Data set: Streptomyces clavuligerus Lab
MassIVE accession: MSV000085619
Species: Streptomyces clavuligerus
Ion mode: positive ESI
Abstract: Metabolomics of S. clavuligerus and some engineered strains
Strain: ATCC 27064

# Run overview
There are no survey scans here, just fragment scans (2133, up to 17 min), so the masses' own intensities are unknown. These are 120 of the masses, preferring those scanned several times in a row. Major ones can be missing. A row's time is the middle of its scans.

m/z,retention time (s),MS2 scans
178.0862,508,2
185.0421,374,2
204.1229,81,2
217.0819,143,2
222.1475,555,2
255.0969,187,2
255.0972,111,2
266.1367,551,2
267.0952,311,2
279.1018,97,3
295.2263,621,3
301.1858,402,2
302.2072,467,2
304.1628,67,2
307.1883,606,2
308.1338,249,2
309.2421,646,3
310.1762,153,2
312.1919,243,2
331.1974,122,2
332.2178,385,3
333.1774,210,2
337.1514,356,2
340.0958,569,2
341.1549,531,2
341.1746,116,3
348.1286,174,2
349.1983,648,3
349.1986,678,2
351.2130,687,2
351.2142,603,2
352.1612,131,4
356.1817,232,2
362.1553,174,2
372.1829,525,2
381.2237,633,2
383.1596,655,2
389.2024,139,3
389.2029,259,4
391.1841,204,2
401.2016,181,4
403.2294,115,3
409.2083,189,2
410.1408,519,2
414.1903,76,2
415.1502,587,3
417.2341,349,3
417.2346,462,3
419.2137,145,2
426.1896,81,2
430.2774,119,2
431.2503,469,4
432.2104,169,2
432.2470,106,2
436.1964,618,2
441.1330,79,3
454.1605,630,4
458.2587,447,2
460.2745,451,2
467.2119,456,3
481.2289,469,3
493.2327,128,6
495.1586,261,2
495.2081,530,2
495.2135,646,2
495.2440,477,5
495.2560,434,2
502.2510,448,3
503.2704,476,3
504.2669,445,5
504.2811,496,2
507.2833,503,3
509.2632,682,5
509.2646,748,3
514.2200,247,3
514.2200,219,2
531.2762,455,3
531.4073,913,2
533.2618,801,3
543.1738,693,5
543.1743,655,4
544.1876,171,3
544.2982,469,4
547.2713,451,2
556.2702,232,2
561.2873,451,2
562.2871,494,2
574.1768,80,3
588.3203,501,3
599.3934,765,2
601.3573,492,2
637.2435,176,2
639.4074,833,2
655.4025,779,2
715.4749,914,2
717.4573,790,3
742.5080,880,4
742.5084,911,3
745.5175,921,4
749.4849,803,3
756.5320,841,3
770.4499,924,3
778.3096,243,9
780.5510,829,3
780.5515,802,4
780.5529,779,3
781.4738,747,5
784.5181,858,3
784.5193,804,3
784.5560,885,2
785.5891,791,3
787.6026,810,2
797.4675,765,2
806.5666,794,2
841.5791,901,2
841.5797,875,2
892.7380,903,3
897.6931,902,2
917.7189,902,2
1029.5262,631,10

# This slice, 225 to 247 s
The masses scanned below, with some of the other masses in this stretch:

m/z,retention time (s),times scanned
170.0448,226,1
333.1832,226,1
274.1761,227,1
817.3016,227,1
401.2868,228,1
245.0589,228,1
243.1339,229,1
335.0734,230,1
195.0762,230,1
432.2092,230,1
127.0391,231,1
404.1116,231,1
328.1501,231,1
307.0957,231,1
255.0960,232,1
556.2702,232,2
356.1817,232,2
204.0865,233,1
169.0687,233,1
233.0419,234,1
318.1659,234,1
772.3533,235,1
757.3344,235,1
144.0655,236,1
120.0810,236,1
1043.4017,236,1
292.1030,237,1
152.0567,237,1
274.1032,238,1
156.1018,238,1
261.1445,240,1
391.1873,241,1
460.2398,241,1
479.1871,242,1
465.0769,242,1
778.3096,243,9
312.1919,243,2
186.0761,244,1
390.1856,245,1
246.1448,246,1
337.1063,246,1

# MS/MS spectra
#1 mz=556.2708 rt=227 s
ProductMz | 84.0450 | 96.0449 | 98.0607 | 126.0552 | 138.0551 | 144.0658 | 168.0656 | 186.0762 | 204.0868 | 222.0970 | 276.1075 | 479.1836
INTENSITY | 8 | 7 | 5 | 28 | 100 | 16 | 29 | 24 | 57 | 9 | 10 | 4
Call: C22H42N3O13+; most likely C22H38N2O13 as [M+NH4]+. No structure assigned. Estimated probability 0.78.
Annotated peaks: m/z 276.1075 C11H18NO7+; m/z 222.0970 C8H16NO6+; m/z 204.0868 C8H14NO5+; m/z 186.0762 C8H12NO4+; m/z 168.0656 C8H10NO3+; m/z 144.0658 C6H10NO3+; m/z 138.0551 C7H8NO2+; m/z 126.0552 C6H8NO2+; m/z 98.0607 C5H8NO+; m/z 96.0449 C5H6NO+; m/z 84.0450 C4H6NO+

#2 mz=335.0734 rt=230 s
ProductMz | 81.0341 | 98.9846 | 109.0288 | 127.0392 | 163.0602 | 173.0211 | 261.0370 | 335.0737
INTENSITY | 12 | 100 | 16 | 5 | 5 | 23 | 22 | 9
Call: C9H20O11P+; most likely C9H19O11P as [M+H]+. No structure assigned. Estimated probability 1.00.
Annotated peaks: m/z 335.0737 precursor; m/z 261.0370 C6H14O9P+ (loss of C3H6O2); m/z 173.0211 C3H10O6P+; m/z 163.0602 C6H11O5+; m/z 127.0392 C6H7O3+; m/z 109.0288 C6H5O2+; m/z 98.9846 H4O4P+; m/z 81.0341 C5H5O+
Candidates for C9H19O11P [M+H]+, with the chance of each: 39% Glycerylphosphoinositol, O=P(O)(OCC(O)CO)OC1C(O)C(O)C(O)C(O)C1O; 4% O=P(O)(OCC(O)CO)OC1OC(CO)C(O)C(O)C1O; 3% O=P(O)(OC(CO)CO)OC1C(O)C(O)C(O)C(O)C1O (in silico); 54% none of these

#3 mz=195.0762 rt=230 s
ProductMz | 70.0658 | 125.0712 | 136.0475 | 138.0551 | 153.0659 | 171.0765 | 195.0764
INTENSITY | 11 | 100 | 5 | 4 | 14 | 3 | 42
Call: Tentatively O=C(O)CC1NC(=O)C2CCCN2C1=O or a related isomer (C9H12N2O4, [M+H-H2O]+). Estimated probability 0.59.
Annotated peaks: m/z 195.0764 precursor; m/z 153.0659 C7H9N2O2+ (loss of C2H2O); m/z 125.0712 C6H9N2O+ (loss of C3H2O2); m/z 70.0658 C4H8N+

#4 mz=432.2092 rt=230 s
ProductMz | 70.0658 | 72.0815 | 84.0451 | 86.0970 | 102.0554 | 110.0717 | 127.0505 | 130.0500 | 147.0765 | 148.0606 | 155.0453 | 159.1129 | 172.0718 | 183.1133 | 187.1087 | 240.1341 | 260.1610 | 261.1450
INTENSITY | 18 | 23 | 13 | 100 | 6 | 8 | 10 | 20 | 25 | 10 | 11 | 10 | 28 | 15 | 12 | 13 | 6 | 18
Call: C17H30N5O8+; most likely C17H29N5O8 as [M+H]+. No structure assigned. Estimated probability 0.97.
Annotated peaks: m/z 261.1450 C11H21N2O5+; m/z 260.1610 C11H22N3O4+; m/z 240.1341 C11H18N3O3+; m/z 187.1087 C8H15N2O3+; m/z 183.1133 C9H15N2O2+; m/z 172.0718 C6H10N3O3+; m/z 159.1129 C7H15N2O2+; m/z 155.0453 C6H7N2O3+; m/z 148.0606 C5H10NO4+; m/z 147.0765 C5H11N2O3+; m/z 130.0500 C5H8NO3+; m/z 127.0505 C5H7N2O2+; m/z 110.0717 C5H8N3+; m/z 102.0554 C4H8NO2+; m/z 86.0970 C5H12N+; m/z 84.0451 C4H6NO+; m/z 72.0815 C4H10N+; m/z 70.0658 C4H8N+

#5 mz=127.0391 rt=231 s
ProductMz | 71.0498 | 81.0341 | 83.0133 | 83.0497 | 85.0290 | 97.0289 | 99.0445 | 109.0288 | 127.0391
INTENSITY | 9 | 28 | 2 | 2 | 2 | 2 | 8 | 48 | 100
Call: Ion formula C6H7O3+; adduct and structure open. Possibly formed in the source. Estimated probability 1.00.
Annotated peaks: m/z 127.0391 precursor; m/z 109.0288 C6H5O2+ (loss of H2O); m/z 99.0445 C5H7O2+ (loss of CO); m/z 85.0290 C4H5O2+ (loss of C2H2O); m/z 83.0497 C5H7O+ (loss of CO2); m/z 81.0341 C5H5O+ (loss of CH2O2); m/z 71.0498 C4H7O+ (loss of C2O2)

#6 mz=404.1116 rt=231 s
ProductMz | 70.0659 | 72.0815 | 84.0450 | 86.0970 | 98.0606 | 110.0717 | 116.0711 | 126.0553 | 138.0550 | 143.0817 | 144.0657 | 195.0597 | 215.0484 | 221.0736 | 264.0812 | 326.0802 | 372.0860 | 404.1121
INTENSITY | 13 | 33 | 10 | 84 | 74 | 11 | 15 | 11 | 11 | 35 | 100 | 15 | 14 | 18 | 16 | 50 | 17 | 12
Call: Tentatively COC1(NC(=O)CCCC(N)C(=O)O)C(=O)N2C(C(=O)O)=C(CO)CSC21 (C15H21N3O8S, [M+H]+). Estimated probability 0.68.
Annotated peaks: m/z 404.1121 precursor; m/z 372.0860 C14H18N3O7S+ (loss of CH4O); m/z 326.0802 C13H16N3O5S+ (loss of C2H6O3); m/z 264.0812 C12H14N3O2S+; m/z 215.0484 C8H11N2O3S+; m/z 195.0597 C9H11N2OS+; m/z 144.0657 C6H10NO3+; m/z 143.0817 C6H11N2O2+; m/z 138.0550 C7H8NO2+; m/z 126.0553 C6H8NO2+; m/z 116.0711 C5H10NO2+; m/z 110.0717 C5H8N3+; m/z 98.0606 C5H8NO+; m/z 86.0970 C5H12N+; m/z 84.0450 C4H6NO+; m/z 72.0815 C4H10N+; m/z 70.0659 C4H8N+
Candidates for C15H21N3O8S [M+H]+, with the chance of each: 68% COC1(NC(=O)CCCC(N)C(=O)O)C(=O)N2C(C(=O)O)=C(CO)CSC21; 32% none of these

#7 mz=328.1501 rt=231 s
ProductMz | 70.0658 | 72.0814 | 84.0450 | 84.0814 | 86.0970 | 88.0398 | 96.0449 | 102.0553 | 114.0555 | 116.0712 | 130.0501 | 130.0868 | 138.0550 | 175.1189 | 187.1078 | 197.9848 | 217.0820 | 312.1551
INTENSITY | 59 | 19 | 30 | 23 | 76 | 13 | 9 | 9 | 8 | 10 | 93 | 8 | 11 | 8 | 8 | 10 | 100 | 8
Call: C14H22N3O6+; most likely C14H21N3O6 as [M+H]+. No structure assigned. Estimated probability 0.85.
Annotated peaks: m/z 217.0820 C8H13N2O5+; m/z 187.1078 C8H15N2O3+; m/z 138.0550 C7H8NO2+; m/z 130.0868 C6H12NO2+; m/z 130.0501 C5H8NO3+; m/z 116.0712 C5H10NO2+; m/z 114.0555 C5H8NO2+; m/z 102.0553 C4H8NO2+; m/z 96.0449 C5H6NO+; m/z 88.0398 C3H6NO2+; m/z 86.0970 C5H12N+; m/z 84.0814 C5H10N+; m/z 84.0450 C4H6NO+; m/z 72.0814 C4H10N+; m/z 70.0658 C4H8N+

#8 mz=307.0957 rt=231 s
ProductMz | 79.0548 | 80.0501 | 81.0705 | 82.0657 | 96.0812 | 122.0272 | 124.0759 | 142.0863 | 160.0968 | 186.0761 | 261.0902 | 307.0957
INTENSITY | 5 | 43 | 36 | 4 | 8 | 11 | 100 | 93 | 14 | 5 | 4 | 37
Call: C11H19N2O6S+; most likely C11H18N2O6S as [M+H]+. No structure assigned. Estimated probability 0.87.
Annotated peaks: m/z 307.0957 precursor; m/z 261.0902 C10H17N2O4S+ (loss of CH2O2); m/z 186.0761 C8H12NO4+; m/z 160.0968 C7H14NO3+; m/z 142.0863 C7H12NO2+; m/z 124.0759 C7H10NO+; m/z 122.0272 C3H8NO2S+; m/z 96.0812 C6H10N+; m/z 81.0705 C6H9+; m/z 80.0501 C5H6N+; m/z 79.0548 C6H7+

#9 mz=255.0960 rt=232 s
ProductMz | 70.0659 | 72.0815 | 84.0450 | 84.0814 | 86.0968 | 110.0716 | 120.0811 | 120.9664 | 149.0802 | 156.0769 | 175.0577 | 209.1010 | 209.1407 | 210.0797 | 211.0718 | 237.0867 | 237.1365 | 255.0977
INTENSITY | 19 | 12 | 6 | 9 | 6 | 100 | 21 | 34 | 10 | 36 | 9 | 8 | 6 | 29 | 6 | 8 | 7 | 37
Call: Low-mass fragments fit 120.0811 C8H10N+, 110.0716 C5H8N3+, 86.0968 C5H12N+, 84.0814 C5H10N+, 84.0450 C4H6NO+. Possible markers: 120.0811 (phenylalanine immonium), 110.0716 (histidine immonium).

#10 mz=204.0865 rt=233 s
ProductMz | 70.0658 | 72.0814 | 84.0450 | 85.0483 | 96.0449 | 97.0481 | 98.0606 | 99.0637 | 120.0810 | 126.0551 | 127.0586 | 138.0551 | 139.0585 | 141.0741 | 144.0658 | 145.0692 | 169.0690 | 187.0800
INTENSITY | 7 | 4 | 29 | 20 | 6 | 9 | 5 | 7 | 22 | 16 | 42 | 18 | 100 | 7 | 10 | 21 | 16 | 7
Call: Ion formula C8H14NO5+; adduct and structure open.

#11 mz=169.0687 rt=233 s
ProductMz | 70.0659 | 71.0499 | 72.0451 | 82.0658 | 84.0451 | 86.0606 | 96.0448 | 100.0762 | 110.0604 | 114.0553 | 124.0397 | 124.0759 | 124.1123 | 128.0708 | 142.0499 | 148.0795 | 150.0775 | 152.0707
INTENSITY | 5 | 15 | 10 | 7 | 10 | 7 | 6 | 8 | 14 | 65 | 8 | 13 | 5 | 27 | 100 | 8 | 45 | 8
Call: No confident match or formula.

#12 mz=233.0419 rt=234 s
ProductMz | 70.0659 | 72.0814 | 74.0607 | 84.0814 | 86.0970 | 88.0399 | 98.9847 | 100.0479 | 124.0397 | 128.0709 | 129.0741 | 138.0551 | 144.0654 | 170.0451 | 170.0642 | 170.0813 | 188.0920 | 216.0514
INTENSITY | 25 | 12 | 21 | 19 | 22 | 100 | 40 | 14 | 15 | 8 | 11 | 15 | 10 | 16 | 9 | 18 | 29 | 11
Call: Low-mass fragments fit 170.0451 C7H8NO4+, 144.0654 C6H10NO3+, 128.0709 C6H10NO2+, 88.0399 C3H6NO2+.

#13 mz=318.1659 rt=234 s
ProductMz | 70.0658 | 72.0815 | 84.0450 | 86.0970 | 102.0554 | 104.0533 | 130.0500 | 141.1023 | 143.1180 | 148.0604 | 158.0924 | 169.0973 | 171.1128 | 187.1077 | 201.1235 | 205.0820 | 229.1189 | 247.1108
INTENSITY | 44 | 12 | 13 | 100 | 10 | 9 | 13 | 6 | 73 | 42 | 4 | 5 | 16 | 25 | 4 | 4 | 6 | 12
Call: Tentatively Leu-Gly-Glu, CC(C)CC(N)C(=O)NCC(=O)NC(CCC(=O)O)C(=O)O or a related isomer (C13H23N3O6, [M+H]+). Estimated probability 0.51.
Annotated peaks: m/z 229.1189 C10H17N2O4+ (loss of C3H7NO2); m/z 205.0820 C7H13N2O5+; m/z 187.1077 C8H15N2O3+; m/z 171.1128 C8H15N2O2+; m/z 169.0973 C8H13N2O2+; m/z 158.0924 C6H12N3O2+; m/z 148.0604 C5H10NO4+; m/z 143.1180 C7H15N2O+; m/z 141.1023 C7H13N2O+; m/z 130.0500 C5H8NO3+; m/z 102.0554 C4H8NO2+; m/z 86.0970 C5H12N+; m/z 84.0450 C4H6NO+; m/z 72.0815 C4H10N+; m/z 70.0658 C4H8N+

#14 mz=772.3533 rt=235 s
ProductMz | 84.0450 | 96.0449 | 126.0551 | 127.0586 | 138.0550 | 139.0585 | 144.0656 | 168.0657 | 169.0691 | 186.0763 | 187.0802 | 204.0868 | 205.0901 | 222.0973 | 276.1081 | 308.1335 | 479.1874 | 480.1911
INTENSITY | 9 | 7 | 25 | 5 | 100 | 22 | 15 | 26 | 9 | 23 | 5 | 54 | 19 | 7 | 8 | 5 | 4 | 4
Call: Low-mass fragments fit 168.0657 C8H10NO3+, 144.0656 C6H10NO3+, 138.0550 C7H8NO2+, 126.0551 C6H8NO2+, 96.0449 C5H6NO+, 84.0450 C4H6NO+.

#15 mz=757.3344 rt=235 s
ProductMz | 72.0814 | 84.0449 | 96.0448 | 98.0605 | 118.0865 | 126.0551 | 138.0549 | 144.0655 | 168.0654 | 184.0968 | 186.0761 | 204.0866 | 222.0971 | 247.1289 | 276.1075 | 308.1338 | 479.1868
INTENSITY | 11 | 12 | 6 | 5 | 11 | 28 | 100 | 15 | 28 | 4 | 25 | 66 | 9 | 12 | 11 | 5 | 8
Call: Low-mass fragments fit 168.0654 C8H10NO3+, 144.0655 C6H10NO3+, 138.0549 C7H8NO2+, 126.0551 C6H8NO2+, 118.0865 C5H12NO2+, 96.0448 C5H6NO+, 84.0449 C4H6NO+, 72.0814 C4H10N+.

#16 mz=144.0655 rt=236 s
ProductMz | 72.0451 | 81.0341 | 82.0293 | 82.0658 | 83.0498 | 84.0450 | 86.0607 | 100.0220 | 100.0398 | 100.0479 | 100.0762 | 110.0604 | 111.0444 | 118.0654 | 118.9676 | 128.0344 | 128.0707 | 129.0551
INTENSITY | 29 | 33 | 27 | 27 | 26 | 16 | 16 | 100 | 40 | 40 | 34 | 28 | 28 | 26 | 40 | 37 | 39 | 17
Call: Ion formula C6H10NO3+; adduct and structure open. Estimated probability 0.99.
Annotated peaks: m/z 128.0344 C5H6NO3+ (loss of CH4); m/z 100.0762 C5H10NO+ (loss of CO2); m/z 100.0398 C4H6NO2+ (loss of C2H4O); m/z 86.0607 C4H8NO+ (loss of C2H2O2); m/z 84.0450 C4H6NO+ (loss of C2H4O2); m/z 83.0498 C5H7O+ (loss of CH3NO2); m/z 82.0658 C5H8N+ (loss of CH2O3); m/z 82.0293 C4H4NO+ (loss of C2H6O2); m/z 81.0341 C5H5O+ (loss of CH5NO2); m/z 72.0451 C3H6NO+ (loss of C3H4O2)

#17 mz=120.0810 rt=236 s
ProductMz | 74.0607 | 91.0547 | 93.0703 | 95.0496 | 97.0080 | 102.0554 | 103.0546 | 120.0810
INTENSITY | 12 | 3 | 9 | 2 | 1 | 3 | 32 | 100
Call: Ion formula C8H10N+; adduct and structure open. Estimated probability 1.00.
Annotated peaks: m/z 120.0810 precursor; m/z 103.0546 C8H7+ (loss of NH3); m/z 93.0703 C7H9+ (loss of HCN); m/z 91.0547 C7H7+ (loss of CH3N)

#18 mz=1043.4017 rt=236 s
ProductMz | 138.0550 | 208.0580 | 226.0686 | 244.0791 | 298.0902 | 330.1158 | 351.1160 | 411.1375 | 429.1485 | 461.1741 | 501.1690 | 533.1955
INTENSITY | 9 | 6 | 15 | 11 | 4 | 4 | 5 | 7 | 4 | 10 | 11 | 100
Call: Best ion formula, uncertain: C40H68N4NaO26+. This ion alone may not settle the call. Much of the strong signal is not assigned to this ion.

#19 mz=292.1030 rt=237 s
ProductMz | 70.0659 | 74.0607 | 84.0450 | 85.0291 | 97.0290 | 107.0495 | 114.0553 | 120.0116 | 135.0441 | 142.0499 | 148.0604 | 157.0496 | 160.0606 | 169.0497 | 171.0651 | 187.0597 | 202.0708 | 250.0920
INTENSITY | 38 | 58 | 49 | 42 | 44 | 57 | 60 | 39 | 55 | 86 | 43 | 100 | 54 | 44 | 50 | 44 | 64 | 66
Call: C11H18NO8+; most likely C11H17NO8 as [M+H]+. No structure assigned. Estimated probability 0.74.
Annotated peaks: m/z 250.0920 C9H16NO7+ (loss of C2H2O); m/z 202.0708 C8H12NO5+ (loss of C3H6O3); m/z 187.0597 C8H11O5+; m/z 171.0651 C8H11O4+; m/z 169.0497 C8H9O4+; m/z 160.0606 C6H10NO4+; m/z 157.0496 C7H9O4+; m/z 148.0604 C5H10NO4+; m/z 142.0499 C6H8NO3+; m/z 135.0441 C8H7O2+; m/z 114.0553 C5H8NO2+; m/z 107.0495 C7H7O+; m/z 97.0290 C5H5O2+; m/z 85.0291 C4H5O2+; m/z 84.0450 C4H6NO+; m/z 74.0607 C3H8NO+; m/z 70.0659 C4H8N+

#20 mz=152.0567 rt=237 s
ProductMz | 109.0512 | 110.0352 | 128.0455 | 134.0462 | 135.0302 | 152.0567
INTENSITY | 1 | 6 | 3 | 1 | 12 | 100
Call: Neutral formula C5H5N5O ([M+H]+); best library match guanine, SMILES Nc1nc(=O)c2[nH]cnc2[nH]1. No standard was run, so an isomer is possible.
Annotated peaks: m/z 152.0567 precursor; m/z 135.0302 C5H3N4O+ (loss of NH3); m/z 134.0462 C5H4N5+ (loss of H2O); m/z 110.0352 C4H4N3O+ (loss of CH2N2); m/z 109.0512 C4H5N4+ (loss of HNCO)

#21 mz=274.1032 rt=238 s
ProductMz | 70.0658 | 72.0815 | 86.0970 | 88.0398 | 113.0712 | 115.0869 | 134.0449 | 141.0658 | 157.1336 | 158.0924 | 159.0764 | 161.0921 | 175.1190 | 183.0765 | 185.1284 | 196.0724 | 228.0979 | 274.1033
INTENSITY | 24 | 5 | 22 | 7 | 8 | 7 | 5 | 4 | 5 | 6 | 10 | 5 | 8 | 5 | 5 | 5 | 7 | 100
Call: Best ion formula, uncertain: C10H16N3O6+. Estimated probability 0.81.
Annotated peaks: m/z 274.1033 precursor; m/z 228.0979 C9H14N3O4+ (loss of CH2O2); m/z 196.0724 C8H10N3O3+ (loss of C2H6O3); m/z 183.0765 C8H11N2O3+ (loss of C2H5NO3); m/z 161.0921 C6H13N2O3+; m/z 159.0764 C6H11N2O3+; m/z 158.0924 C6H12N3O2+; m/z 141.0658 C6H9N2O2+; m/z 134.0449 C4H8NO4+; m/z 115.0869 C5H11N2O+; m/z 113.0712 C5H9N2O+; m/z 88.0398 C3H6NO2+; m/z 86.0970 C5H12N+; m/z 72.0815 C4H10N+; m/z 70.0658 C4H8N+

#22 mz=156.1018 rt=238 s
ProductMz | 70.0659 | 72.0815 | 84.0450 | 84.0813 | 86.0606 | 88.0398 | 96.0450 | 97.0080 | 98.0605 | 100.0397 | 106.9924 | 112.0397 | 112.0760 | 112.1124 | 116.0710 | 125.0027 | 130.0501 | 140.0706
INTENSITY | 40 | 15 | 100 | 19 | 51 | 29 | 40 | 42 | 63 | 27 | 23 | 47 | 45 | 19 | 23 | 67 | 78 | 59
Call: Ion formula C8H14NO2+; adduct and structure open. Estimated probability 1.00.
Annotated peaks: m/z 140.0706 C7H10NO2+ (loss of CH4); m/z 116.0710 C5H10NO2+ (loss of C3H4); m/z 112.1124 C7H14N+ (loss of CO2); m/z 112.0760 C6H10NO+ (loss of C2H4O); m/z 112.0397 C5H6NO2+ (loss of C3H8); m/z 100.0397 C4H6NO2+ (loss of C4H8); m/z 98.0605 C5H8NO+ (loss of C3H6O); m/z 96.0450 C5H6NO+ (loss of C3H8O); m/z 88.0398 C3H6NO2+ (loss of C5H8); m/z 86.0606 C4H8NO+ (loss of C4H6O); m/z 84.0813 C5H10N+ (loss of C3H4O2); m/z 84.0450 C4H6NO+ (loss of C4H8O); m/z 72.0815 C4H10N+ (loss of C4H4O2); m/z 70.0659 C4H8N+ (loss of C4H6O2)

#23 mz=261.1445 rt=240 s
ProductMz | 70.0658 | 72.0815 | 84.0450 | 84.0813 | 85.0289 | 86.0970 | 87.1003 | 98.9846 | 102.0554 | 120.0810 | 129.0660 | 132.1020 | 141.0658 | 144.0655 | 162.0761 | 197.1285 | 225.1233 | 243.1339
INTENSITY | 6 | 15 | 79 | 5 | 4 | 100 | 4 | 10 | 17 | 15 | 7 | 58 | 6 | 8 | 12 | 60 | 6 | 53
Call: C11H21N2O5+; most likely C11H20N2O5 as [M+H]+. No structure assigned. Estimated probability 0.98.
Annotated peaks: m/z 243.1339 C11H19N2O4+ (loss of H2O); m/z 225.1233 C11H17N2O3+ (loss of 2 H2O); m/z 197.1285 C10H17N2O2+ (loss of CH2O2 + H2O); m/z 162.0761 C6H12NO4+ (loss of C5H9NO); m/z 144.0655 C6H10NO3+; m/z 141.0658 C6H9N2O2+; m/z 132.1020 C6H14NO2+; m/z 129.0660 C5H9N2O2+; m/z 120.0810 C8H10N+; m/z 102.0554 C4H8NO2+; m/z 86.0970 C5H12N+; m/z 84.0813 C5H10N+; m/z 84.0450 C4H6NO+; m/z 72.0815 C4H10N+; m/z 70.0658 C4H8N+
Candidates for C11H20N2O5 [M+H]+, with the chance of each: 19% Glu-Leu, CC(C)CC(NC(=O)C(N)CCC(=O)O)C(=O)O; 10% glutamylisoleucine, CCC(C)C(NC(=O)C(N)CCC(=O)O)C(=O)O; 71% none of these

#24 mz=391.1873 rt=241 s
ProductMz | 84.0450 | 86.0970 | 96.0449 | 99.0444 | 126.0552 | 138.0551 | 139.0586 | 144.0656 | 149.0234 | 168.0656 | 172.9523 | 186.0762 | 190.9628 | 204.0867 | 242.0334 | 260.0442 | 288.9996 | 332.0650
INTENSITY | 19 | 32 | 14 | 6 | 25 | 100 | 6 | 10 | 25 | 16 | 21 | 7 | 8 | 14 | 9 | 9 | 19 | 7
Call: Low-mass fragments fit 168.0656 C8H10NO3+, 144.0656 C6H10NO3+, 138.0551 C7H8NO2+, 126.0552 C6H8NO2+, 99.0444 C5H7O2+, 96.0449 C5H6NO+, 86.0970 C5H12N+, 84.0450 C4H6NO+. Possible markers: 86.0970 (leucine or isoleucine immonium), 84.0450 (glutamate or glutamine fragment).

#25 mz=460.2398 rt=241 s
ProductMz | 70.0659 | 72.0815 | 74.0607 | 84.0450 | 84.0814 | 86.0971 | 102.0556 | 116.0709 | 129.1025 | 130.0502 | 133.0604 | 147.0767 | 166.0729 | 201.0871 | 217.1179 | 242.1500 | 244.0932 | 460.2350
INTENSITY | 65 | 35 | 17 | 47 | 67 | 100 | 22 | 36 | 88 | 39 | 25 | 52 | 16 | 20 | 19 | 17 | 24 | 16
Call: C19H34N5O8+; most likely C19H33N5O8 as [M+H]+. No structure assigned. Estimated probability 0.86.
Annotated peaks: m/z 244.0932 C9H14N3O5+; m/z 242.1500 C11H20N3O3+; m/z 217.1179 C9H17N2O4+; m/z 201.0871 C8H13N2O4+; m/z 166.0729 C6H8N5O+; m/z 147.0767 C5H11N2O3+; m/z 133.0604 C4H9N2O3+; m/z 130.0502 C5H8NO3+; m/z 129.1025 C6H13N2O+; m/z 116.0709 C5H10NO2+; m/z 102.0556 C4H8NO2+; m/z 86.0971 C5H12N+; m/z 84.0814 C5H10N+; m/z 84.0450 C4H6NO+; m/z 74.0607 C3H8NO+; m/z 72.0815 C4H10N+; m/z 70.0659 C4H8N+

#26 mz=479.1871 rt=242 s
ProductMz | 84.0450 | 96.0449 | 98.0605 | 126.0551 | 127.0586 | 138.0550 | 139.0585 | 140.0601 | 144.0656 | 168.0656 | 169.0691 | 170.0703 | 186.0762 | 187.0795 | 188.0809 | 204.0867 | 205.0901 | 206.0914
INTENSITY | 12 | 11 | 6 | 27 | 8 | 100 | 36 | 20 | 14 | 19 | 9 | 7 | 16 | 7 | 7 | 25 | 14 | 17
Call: [M+H-H2O]+ of C19H32N2O13; probably (NAG)(NAM)-None, CC(=O)NC1C(OC2C(CO)OC(O)C(NC(C)=O)C2OC(C)C(=O)O)OC(CO)C(O)C1O or a near isomer. Estimated probability 0.78.
Annotated peaks: m/z 204.0867 C8H14NO5+; m/z 186.0762 C8H12NO4+; m/z 168.0656 C8H10NO3+; m/z 144.0656 C6H10NO3+; m/z 138.0550 C7H8NO2+; m/z 126.0551 C6H8NO2+; m/z 98.0605 C5H8NO+; m/z 96.0449 C5H6NO+; m/z 84.0450 C4H6NO+
Candidates, with the chance of each: 14% (NAG)(NAM)-None, CC(=O)NC1C(OC2C(CO)OC(O)C(NC(C)=O)C2OC(C)C(=O)O)OC(CO)C(O)C1O as [M+H-H2O]+; 4% (NAG)(anNAM)-None, CC(=O)NC1C(OC2C3COC(O3)C(NC(C)=O)C2OC(C)C(=O)O)OC(CO)C(O)C1O as [M+H]+; 82% none of these

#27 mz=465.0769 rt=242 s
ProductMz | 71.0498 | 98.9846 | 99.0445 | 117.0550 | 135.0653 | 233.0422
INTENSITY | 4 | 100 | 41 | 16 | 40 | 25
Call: Ion formula C10H27O16P2+; adduct and structure open. Estimated probability 0.99.
Annotated peaks: m/z 233.0422 C5H14O8P+; m/z 135.0653 C5H11O4+; m/z 117.0550 C5H9O3+; m/z 99.0445 C5H7O2+; m/z 98.9846 H4O4P+

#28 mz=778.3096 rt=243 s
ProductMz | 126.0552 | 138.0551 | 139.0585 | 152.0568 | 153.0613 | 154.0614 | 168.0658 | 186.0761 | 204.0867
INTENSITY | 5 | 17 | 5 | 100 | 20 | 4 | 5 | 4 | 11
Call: Low-mass fragments fit 138.0551 C7H8NO2+, 126.0552 C6H8NO2+.

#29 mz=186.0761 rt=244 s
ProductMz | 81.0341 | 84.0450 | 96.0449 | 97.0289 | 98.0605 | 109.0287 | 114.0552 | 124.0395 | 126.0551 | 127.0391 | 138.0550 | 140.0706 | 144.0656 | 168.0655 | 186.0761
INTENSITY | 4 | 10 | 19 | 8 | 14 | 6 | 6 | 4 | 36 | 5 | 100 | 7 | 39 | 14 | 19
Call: Ion formula C8H12NO4+; adduct and structure open. Estimated probability 1.00. Likely class: Organooxygen compounds.
Annotated peaks: m/z 186.0761 precursor; m/z 168.0655 C8H10NO3+ (loss of H2O); m/z 144.0656 C6H10NO3+ (loss of C2H2O); m/z 140.0706 C7H10NO2+ (loss of CH2O2); m/z 138.0550 C7H8NO2+ (loss of CH4O2); m/z 127.0391 C6H7O3+ (loss of C2H5NO); m/z 126.0551 C6H8NO2+ (loss of C2H4O2); m/z 124.0395 C6H6NO2+ (loss of C2H6O2); m/z 114.0552 C5H8NO2+ (loss of C3H4O2); m/z 109.0287 C6H5O2+ (loss of C2H7NO2); m/z 98.0605 C5H8NO+ (loss of C3H4O3); m/z 97.0289 C5H5O2+ (loss of C3H7NO2); m/z 96.0449 C5H6NO+ (loss of C3H6O3); m/z 84.0450 C4H6NO+; m/z 81.0341 C5H5O+

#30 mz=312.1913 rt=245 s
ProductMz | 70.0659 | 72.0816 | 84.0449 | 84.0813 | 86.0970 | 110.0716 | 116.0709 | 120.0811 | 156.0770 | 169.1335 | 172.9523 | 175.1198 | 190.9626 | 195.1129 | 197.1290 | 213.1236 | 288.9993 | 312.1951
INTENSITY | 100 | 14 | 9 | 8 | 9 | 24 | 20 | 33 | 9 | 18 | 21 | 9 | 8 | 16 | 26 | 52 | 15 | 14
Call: [M+H]+ of C15H25N3O4; probably Val-pro-pro, CC(C)C(N)C(=O)N1CCCC1C(=O)N1CCCC1C(=O)O or a near isomer. Estimated probability 0.82. Likely class: Polypeptides.
Annotated peaks: m/z 312.1951 precursor; m/z 213.1236 C10H17N2O3+ (loss of C5H9NO); m/z 197.1290 C10H17N2O2+; m/z 195.1129 C10H15N2O2+; m/z 169.1335 C9H17N2O+; m/z 156.0770 C6H10N3O2+; m/z 120.0811 C8H10N+; m/z 116.0709 C5H10NO2+; m/z 110.0716 C5H8N3+; m/z 86.0970 C5H12N+; m/z 84.0813 C5H10N+; m/z 84.0449 C4H6NO+; m/z 72.0816 C4H10N+; m/z 70.0659 C4H8N+
Candidates for C15H25N3O4 [M+H]+, with the chance of each: 36% Val-pro-pro, CC(C)C(N)C(=O)N1CCCC1C(=O)N1CCCC1C(=O)O; 64% none of these

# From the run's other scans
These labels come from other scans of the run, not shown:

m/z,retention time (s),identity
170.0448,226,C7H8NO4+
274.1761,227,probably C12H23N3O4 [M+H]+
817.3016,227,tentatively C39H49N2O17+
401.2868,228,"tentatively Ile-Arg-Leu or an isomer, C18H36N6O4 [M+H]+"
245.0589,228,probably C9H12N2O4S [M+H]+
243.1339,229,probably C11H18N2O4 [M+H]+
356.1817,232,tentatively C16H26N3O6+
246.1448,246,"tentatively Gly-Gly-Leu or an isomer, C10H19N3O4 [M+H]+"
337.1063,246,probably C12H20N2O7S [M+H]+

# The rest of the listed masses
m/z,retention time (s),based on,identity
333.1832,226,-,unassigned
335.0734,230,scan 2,probably C9H19O11P [M+H]+
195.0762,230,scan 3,"tentatively O=C(O)CC1NC(=O)C2CCCN2C1=O or an isomer, C9H12N2O4 [M+H-H2O]+"
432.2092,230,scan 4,probably C17H29N5O8 [M+H]+
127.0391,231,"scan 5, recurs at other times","C6H7O3+ (perhaps background, or a peak's tail)"
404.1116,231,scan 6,"tentatively COC1(NC(=O)CCCC(N)C(=O)O)C(=O)N2C(C(=O)O)=C(CO)CSC21, C15H21N3O8S [M+H]+"
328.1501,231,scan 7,probably C14H21N3O6 [M+H]+
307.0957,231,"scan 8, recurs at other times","probably C11H18N2O6S [M+H]+ (perhaps background, or a peak's tail)"
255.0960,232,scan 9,unassigned
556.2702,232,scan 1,probably C22H38N2O13 [M+NH4]+
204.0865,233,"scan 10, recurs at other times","probably C8H14NO5+ (perhaps background, or a peak's tail)"
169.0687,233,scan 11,unassigned
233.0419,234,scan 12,unassigned
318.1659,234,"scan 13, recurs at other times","tentatively Leu-Gly-Glu or an isomer, C13H23N3O6 [M+H]+ (perhaps background, or a peak's tail)"
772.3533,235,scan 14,unassigned
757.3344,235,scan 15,unassigned
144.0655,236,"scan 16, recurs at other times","C6H10NO3+ (perhaps background, or a peak's tail)"
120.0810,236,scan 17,C8H10N+
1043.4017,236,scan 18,tentatively C40H68N4NaO26+ (the spectrum may be mixed)
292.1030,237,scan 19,probably C11H17NO8 [M+H]+
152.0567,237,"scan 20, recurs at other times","putatively guanine, C5H5N5O [M+H]+ (perhaps background, or a peak's tail)"
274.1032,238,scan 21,tentatively C10H16N3O6+
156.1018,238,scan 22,C8H14NO2+
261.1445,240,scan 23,probably C11H20N2O5 [M+H]+
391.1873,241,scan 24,unassigned
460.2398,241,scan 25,probably C19H33N5O8 [M+H]+
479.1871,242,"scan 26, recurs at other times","likely (NAG)(NAM)-None or an isomer, C19H32N2O13 [M+H-H2O]+ (perhaps background, or a peak's tail)"
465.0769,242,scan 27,C10H27O16P2+
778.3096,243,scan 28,unassigned
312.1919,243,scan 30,"likely Val-pro-pro or an isomer, C15H25N3O4 [M+H]+"
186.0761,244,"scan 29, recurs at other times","C8H12NO4+ (perhaps background, or a peak's tail)"
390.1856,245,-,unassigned